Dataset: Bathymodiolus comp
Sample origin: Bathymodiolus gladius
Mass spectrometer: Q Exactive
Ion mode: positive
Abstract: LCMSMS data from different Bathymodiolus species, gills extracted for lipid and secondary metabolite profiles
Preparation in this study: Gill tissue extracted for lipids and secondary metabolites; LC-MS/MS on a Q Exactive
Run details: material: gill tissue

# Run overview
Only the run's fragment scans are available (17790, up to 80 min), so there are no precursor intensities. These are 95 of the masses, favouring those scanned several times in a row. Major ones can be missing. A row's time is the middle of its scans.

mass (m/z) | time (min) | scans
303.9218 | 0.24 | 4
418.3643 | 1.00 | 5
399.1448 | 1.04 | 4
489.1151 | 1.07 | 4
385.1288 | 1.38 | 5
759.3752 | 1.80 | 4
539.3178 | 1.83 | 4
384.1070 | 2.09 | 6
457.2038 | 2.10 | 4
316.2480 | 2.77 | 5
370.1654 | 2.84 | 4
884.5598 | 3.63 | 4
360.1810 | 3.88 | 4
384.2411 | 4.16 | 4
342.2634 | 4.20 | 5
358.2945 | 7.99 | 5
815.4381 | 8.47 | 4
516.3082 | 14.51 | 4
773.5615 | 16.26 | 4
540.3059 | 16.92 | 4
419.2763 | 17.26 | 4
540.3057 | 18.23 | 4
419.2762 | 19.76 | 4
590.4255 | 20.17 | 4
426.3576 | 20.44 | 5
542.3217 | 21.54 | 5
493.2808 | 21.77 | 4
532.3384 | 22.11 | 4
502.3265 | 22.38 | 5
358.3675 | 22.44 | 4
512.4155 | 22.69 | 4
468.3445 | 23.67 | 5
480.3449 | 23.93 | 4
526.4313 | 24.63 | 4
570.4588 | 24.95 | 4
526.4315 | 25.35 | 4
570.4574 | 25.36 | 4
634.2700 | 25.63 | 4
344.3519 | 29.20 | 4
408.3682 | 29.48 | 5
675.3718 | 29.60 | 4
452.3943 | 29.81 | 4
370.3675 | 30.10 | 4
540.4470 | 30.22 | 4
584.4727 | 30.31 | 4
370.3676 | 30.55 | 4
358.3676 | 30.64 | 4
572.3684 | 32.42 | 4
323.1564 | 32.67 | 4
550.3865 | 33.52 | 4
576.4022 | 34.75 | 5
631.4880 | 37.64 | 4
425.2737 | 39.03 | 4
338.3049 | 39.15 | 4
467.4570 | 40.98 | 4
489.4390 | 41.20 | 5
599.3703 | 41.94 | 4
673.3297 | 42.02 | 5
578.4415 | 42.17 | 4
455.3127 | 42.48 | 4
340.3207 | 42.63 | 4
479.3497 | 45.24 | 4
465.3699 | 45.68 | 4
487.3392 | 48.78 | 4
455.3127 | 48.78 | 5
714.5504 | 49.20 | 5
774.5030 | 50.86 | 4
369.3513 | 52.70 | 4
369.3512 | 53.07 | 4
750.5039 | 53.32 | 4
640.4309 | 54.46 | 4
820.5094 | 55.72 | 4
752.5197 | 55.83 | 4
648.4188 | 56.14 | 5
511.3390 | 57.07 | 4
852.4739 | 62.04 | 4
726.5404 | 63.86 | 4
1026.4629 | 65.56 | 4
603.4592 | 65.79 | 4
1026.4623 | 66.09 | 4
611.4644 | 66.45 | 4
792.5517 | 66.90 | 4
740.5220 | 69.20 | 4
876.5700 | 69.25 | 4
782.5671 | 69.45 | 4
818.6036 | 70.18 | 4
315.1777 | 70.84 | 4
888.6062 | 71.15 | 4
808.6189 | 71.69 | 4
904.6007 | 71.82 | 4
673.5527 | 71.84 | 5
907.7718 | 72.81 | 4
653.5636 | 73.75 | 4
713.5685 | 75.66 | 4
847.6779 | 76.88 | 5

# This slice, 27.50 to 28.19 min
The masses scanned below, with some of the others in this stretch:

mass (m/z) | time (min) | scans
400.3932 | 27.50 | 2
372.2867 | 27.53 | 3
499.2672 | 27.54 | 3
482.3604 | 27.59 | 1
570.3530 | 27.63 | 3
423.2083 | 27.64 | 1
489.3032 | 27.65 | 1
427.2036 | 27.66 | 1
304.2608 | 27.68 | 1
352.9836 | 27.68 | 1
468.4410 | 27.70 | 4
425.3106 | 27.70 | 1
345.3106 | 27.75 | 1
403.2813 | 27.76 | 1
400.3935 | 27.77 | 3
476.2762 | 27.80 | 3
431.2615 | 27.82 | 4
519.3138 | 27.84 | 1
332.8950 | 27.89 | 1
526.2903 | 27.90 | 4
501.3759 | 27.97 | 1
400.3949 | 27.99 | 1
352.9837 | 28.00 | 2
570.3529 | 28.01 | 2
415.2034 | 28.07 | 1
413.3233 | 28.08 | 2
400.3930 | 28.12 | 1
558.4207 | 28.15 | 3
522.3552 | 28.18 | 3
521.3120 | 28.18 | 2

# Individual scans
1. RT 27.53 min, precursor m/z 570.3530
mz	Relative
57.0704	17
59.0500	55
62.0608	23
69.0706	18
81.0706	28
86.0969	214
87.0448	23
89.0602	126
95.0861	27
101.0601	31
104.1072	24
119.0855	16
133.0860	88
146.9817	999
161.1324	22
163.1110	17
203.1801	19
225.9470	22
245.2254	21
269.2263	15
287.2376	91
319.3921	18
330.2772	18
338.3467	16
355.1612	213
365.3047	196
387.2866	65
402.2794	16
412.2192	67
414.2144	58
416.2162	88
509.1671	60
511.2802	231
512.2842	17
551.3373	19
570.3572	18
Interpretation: C28H54NNaO7P+; most likely C28H54NO7P as [M+Na]+. No structure assigned. (p = 0.93).
Annotated peaks: 59.0500 C3H7O+ | 86.0969 C5H12N+ | 146.9817 C2H5NaO4P+ | 287.2376 C20H31O+ | 365.3047 C21H42NaO3+ | 511.2802 C25H45NaO7P+ loss of C3H9N | 570.3572 precursor

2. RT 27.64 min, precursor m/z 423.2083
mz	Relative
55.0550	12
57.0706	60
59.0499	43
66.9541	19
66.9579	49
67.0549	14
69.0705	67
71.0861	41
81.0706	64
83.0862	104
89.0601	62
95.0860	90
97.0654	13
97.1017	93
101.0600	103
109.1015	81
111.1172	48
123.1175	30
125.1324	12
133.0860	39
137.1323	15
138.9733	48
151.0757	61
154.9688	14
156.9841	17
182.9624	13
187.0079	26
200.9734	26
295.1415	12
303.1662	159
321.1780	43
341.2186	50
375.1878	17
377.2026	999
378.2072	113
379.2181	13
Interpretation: Small ions: 109.1015 C8H13+, 101.0600 C5H9O2+, 97.1017 C7H13+, 95.0860 C7H11+, 89.0601 C4H9O2+, 83.0862 C6H11+, 81.0706 C6H9+, 69.0705 C5H9+. Formula: undetermined. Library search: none.

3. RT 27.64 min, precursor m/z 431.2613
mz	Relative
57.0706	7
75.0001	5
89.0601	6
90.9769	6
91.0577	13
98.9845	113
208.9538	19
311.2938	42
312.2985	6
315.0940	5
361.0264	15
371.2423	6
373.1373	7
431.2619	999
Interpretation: C20H40NaO8+; most likely C20H40O8 as [M+Na]+. No structure assigned. Another ion of the same compound would help confirm this. (p = 0.89).
Annotated peaks: 57.0706 C4H9+ | 89.0601 C4H9O2+ | 371.2423 C18H36NaO6+ loss of C2H4O2 | 431.2619 precursor

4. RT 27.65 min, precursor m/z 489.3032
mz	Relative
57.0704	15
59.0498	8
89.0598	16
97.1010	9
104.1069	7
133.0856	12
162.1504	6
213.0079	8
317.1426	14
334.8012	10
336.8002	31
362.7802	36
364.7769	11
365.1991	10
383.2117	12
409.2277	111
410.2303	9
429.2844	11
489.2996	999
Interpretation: Small ions: 104.1069 C5H14NO+, 97.1010 C7H13+, 89.0598 C4H9O2+, 59.0498 C3H7O+, 57.0704 C4H9+. Formula: undetermined. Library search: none.

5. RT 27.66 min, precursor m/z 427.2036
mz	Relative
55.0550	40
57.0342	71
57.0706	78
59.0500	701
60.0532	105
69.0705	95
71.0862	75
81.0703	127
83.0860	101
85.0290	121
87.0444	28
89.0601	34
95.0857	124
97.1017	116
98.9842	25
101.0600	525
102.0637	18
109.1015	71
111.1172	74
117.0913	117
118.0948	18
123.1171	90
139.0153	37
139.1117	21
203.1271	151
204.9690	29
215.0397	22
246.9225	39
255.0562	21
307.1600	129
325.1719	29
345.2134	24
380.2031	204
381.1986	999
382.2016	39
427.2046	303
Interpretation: Mass differences fit CH2O2 to 381.1986. Small ions: 123.1171 C9H15+, 117.0913 C6H13O2+, 111.1172 C8H15+, 109.1015 C8H13+, 101.0600 C5H9O2+, 97.1017 C7H13+, 95.0857 C7H11+, 85.0290 C4H5O2+, 83.0860 C6H11+, 81.0703 C6H9+, 71.0862 C5H11+, 69.0705 C5H9+, 57.0706 C4H9+, 57.0342 C3H5O+. Formula: undetermined. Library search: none.

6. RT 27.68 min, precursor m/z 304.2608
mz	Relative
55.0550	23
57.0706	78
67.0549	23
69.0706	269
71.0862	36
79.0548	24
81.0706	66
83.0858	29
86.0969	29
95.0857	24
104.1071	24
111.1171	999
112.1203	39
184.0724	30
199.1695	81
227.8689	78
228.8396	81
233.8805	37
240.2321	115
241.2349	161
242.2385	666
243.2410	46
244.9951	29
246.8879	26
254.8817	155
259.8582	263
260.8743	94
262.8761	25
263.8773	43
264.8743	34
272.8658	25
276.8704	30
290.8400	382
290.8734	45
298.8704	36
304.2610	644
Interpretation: Small ions: 111.1171 C8H15+, 81.0706 C6H9+, 69.0706 C5H9+, 57.0706 C4H9+. Formula: undetermined. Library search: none.

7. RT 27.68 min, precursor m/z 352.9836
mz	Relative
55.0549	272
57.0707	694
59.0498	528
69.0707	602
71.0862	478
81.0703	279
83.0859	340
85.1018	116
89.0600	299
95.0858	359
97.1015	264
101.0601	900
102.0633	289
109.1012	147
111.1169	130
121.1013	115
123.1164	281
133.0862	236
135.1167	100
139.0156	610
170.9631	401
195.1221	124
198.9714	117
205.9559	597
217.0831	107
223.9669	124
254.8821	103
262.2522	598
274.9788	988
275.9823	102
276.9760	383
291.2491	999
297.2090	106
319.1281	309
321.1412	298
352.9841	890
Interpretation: Small ions: 135.1167 C10H15+, 133.0862 C6H13O3+, 121.1013 C9H13+, 111.1169 C8H15+, 109.1012 C8H13+, 101.0601 C5H9O2+, 97.1015 C7H13+, 95.0858 C7H11+, 89.0600 C4H9O2+, 85.1018 C6H13+, 83.0859 C6H11+, 81.0703 C6H9+, 71.0862 C5H11+, 59.0498 C3H7O+, 55.0549 C4H7+. Often a marker: 133.0862 (polyethylene glycol unit), 89.0600 (polyethylene glycol unit); isomers are possible. Formula: undetermined. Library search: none.

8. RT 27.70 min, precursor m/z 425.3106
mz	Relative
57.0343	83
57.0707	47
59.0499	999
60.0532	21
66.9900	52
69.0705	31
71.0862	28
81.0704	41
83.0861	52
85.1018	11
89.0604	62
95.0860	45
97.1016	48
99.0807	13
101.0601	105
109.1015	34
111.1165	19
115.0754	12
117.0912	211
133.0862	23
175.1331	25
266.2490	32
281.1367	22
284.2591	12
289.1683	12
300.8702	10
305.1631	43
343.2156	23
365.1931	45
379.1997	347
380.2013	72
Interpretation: Tentatively PPG (7), CC(O)COC(C)COC(C)COC(C)COC(C)COC(C)COC(C)CO (C21H44O8, [M+H]+). (p = 0.68). Likely class: Organooxygen compounds.
Annotated peaks: 57.0343 C3H5O+ | 57.0707 C4H9+ | 59.0499 C3H7O+ | 81.0704 C6H9+ | 83.0861 C6H11+ | 89.0604 C4H9O2+ | 95.0860 C7H11+ | 97.1016 C7H13+ | 101.0601 C5H9O2+ | 117.0912 C6H13O2+
Chance of each structure for C21H44O8 [M+H]+: 68% PPG (7), CC(O)COC(C)COC(C)COC(C)COC(C)COC(C)COC(C)CO | 32% something else

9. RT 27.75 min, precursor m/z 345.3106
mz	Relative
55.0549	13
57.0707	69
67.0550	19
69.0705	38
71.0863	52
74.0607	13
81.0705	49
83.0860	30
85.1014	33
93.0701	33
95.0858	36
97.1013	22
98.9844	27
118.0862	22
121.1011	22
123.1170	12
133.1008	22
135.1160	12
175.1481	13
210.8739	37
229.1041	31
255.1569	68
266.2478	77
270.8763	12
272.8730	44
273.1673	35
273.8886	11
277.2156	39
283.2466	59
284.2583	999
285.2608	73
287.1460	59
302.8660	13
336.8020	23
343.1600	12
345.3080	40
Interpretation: Tentative formulas, best first: C19H41N2O3+, score 0.33. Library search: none.

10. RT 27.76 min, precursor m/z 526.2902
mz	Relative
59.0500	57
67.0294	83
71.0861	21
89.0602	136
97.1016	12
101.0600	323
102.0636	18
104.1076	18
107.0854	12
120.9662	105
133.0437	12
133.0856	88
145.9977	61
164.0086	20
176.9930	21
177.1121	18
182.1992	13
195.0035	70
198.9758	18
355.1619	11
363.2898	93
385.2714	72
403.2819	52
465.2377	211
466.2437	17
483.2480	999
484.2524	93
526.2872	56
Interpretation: Lipid LPE 20:3 (C25H46NO7P, [M+Na]+); chains and positions are not fixed. (p = 0.94).
Annotated peaks: 59.0500 C3H7O+ | 101.0600 C5H9O2+ | 145.9977 C2H6NNaO3P+ | 195.0035 C3H9NaO6P+ | 363.2898 C23H39O3+ | 385.2714 C23H38NaO3+ | 403.2819 C23H40NaO4+ | 465.2377 C23H39NaO6P+ loss of C2H7NO | 483.2480 C23H41NaO7P+ loss of C2H5N | 526.2872 precursor

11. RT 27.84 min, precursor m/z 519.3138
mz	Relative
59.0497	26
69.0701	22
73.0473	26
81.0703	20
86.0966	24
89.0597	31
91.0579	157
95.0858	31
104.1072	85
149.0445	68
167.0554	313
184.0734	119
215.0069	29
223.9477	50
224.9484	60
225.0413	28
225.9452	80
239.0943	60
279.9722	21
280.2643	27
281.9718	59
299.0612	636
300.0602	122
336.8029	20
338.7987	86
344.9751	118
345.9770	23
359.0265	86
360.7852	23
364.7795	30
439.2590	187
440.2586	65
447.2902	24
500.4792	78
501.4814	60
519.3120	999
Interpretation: Reads as siloxane background ion. This scan alone may not settle the call. (p = 0.93)

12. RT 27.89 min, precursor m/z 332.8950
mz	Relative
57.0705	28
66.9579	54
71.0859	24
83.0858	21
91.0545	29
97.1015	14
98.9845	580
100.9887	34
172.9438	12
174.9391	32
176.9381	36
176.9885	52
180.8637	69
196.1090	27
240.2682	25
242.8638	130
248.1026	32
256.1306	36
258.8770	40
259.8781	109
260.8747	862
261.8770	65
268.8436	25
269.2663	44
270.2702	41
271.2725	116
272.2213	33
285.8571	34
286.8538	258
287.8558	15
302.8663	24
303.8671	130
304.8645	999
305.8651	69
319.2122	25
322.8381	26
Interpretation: Reads as inorganic or metal-containing ion. (p = 0.80)

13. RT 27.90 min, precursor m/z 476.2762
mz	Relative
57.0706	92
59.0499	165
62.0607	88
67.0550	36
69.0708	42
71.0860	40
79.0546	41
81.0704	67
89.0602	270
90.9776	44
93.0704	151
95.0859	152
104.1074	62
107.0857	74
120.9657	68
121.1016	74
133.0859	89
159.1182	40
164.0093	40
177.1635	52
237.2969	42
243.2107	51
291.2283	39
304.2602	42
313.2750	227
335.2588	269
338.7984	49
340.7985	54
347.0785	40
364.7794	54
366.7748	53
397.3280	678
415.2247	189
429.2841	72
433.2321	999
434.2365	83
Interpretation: Mass differences fit C2H8NO4P to 335.2588. Small ions: 133.0859 C6H13O3+, 121.1016 C9H13+, 107.0857 C8H11+, 104.1074 C5H14NO+, 95.0859 C7H11+, 93.0704 C7H9+, 89.0602 C4H9O2+, 81.0704 C6H9+, 62.0607 C2H8NO+, 57.0706 C4H9+. Often a marker: 89.0602 (polyethylene glycol unit); isomers are possible. Formula: undetermined. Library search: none.

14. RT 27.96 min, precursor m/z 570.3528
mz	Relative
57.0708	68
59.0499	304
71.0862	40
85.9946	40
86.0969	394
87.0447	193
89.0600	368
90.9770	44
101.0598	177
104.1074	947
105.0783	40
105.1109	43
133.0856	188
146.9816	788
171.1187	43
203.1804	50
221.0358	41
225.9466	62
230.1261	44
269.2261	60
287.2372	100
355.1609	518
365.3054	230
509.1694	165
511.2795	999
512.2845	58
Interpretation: Tentatively the lipid LPC 20:2 (C28H54NO7P, [M+Na]+). (p = 0.51).
Annotated peaks: 57.0708 C4H9+ | 59.0499 C3H7O+ | 71.0862 C5H11+ | 86.0969 C5H12N+ | 87.0447 C4H7O2+ | 101.0598 C5H9O2+ | 104.1074 C5H14NO+ | 146.9816 C2H5NaO4P+ | 203.1804 C15H23+ | 269.2261 C20H29+ | 287.2372 C20H31O+ | 365.3054 C23H41O3+ | 511.2795 C25H45NaO7P+ loss of C3H9N

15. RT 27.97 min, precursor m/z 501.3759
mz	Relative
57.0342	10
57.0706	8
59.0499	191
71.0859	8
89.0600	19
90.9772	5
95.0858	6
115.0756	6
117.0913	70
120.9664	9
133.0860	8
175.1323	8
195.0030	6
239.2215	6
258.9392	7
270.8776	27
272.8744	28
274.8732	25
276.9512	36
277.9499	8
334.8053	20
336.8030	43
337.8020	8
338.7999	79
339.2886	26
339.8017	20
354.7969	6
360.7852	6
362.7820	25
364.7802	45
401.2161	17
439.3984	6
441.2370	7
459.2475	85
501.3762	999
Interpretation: Tentative composition C26H54NaO7+. Another ion of the same compound would help confirm this.

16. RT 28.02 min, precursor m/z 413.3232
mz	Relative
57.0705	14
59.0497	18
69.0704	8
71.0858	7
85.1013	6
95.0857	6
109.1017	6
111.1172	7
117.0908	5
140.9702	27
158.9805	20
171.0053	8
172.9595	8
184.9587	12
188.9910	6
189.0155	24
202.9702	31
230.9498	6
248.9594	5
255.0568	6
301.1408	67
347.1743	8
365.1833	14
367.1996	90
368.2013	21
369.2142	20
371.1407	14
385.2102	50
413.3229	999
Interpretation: Tentative composition C22H46NaO5+. Another ion of the same compound would help confirm this.

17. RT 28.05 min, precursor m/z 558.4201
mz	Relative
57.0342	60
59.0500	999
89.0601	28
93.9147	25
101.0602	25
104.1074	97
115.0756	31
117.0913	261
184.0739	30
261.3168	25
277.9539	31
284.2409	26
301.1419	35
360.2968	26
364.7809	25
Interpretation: Tentatively PPG (9), CC(O)COC(C)COC(C)COC(C)COC(C)COC(C)COC(C)COC(C)COC(C)CO (C27H56O10, [M+NH4]+). (p = 0.57). Likely class: Organooxygen compounds.
Annotated peaks: 57.0342 C3H5O+ | 59.0500 C3H7O+ | 117.0913 C6H13O2+
Chance of each structure for C27H56O10 [M+NH4]+: 57% PPG (9), CC(O)COC(C)COC(C)COC(C)COC(C)COC(C)COC(C)COC(C)COC(C)CO | 43% something else

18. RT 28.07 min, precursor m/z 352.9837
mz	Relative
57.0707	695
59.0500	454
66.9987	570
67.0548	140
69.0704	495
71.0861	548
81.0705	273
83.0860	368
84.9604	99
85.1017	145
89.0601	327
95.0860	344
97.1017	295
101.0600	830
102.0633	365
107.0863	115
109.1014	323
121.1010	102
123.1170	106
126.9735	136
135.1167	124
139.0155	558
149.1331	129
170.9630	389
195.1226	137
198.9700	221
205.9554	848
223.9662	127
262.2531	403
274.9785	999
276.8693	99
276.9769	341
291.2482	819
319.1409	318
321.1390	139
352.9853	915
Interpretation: Small ions: 149.1331 C11H17+, 135.1167 C10H15+, 123.1170 C9H15+, 121.1010 C9H13+, 109.1014 C8H13+, 107.0863 C8H11+, 101.0600 C5H9O2+, 97.1017 C7H13+, 95.0860 C7H11+, 89.0601 C4H9O2+, 85.1017 C6H13+, 83.0860 C6H11+, 81.0705 C6H9+, 71.0861 C5H11+, 69.0704 C5H9+, 67.0548 C5H7+. Often a marker: 89.0601 (polyethylene glycol unit); isomers are possible. Formula: undetermined. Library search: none.

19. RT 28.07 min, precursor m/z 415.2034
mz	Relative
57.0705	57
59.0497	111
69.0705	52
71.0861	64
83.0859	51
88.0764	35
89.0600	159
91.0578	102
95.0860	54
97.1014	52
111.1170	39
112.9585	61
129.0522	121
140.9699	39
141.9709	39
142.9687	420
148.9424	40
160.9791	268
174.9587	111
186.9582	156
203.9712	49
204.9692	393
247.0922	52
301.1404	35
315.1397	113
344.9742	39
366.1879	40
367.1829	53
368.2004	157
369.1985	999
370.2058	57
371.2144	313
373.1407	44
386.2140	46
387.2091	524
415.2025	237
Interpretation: Mass differences fit CO to 387.2091, CO2 to 371.2144, CH2O2 to 369.1985. Small ions: 97.1014 C7H13+, 95.0860 C7H11+, 89.0600 C4H9O2+, 83.0859 C6H11+, 71.0861 C5H11+, 69.0705 C5H9+, 59.0497 C3H7O+, 57.0705 C4H9+. Often a marker: 89.0600 (polyethylene glycol unit); isomers are possible. Formula: undetermined. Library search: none.

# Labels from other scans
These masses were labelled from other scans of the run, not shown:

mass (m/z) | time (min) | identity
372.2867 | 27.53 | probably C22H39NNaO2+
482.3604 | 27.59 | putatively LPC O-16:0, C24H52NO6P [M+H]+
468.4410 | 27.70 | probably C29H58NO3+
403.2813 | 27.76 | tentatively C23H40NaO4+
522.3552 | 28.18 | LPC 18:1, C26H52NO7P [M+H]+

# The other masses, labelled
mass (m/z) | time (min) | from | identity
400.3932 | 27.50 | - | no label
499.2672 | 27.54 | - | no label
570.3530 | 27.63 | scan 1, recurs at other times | probably C28H54NO7P [M+Na]+ (perhaps background, or a peak's tail)
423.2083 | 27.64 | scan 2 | no label
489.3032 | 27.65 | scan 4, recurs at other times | no label (perhaps background, or a peak's tail)
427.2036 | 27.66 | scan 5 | no label
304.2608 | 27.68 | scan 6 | no label
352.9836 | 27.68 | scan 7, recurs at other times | no label (perhaps background, or a peak's tail)
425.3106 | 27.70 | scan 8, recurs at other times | tentatively PPG (7), C21H44O8 [M+H]+, usually a lab contaminant (perhaps background, or a peak's tail)
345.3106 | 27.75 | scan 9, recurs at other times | no label (perhaps background, or a peak's tail)
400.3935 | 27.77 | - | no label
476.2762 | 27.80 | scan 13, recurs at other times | no label (perhaps background, or a peak's tail)
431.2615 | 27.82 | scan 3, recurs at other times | probably C20H40O8 [M+Na]+ (perhaps background, or a peak's tail)
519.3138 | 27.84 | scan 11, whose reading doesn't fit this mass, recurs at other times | no label (perhaps background, or a peak's tail)
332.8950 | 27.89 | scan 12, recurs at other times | probably an inorganic or metal-containing ion (perhaps background, or a peak's tail)
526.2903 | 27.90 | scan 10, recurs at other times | LPE 20:3, C25H46NO7P [M+Na]+ (perhaps background, or a peak's tail)
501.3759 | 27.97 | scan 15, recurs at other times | tentatively C26H54NaO7+ (perhaps background, or a peak's tail)
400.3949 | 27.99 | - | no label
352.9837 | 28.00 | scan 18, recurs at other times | no label (perhaps background, or a peak's tail)
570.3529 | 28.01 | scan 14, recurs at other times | tentatively LPC 20:2, C28H54NO7P [M+Na]+ (perhaps background, or a peak's tail)
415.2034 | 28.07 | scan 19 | no label
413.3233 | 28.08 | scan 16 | tentatively C22H46NaO5+
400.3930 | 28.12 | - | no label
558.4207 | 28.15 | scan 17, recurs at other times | tentatively PPG (9), C27H56O10 [M+NH4]+, usually a lab contaminant (perhaps background, or a peak's tail)
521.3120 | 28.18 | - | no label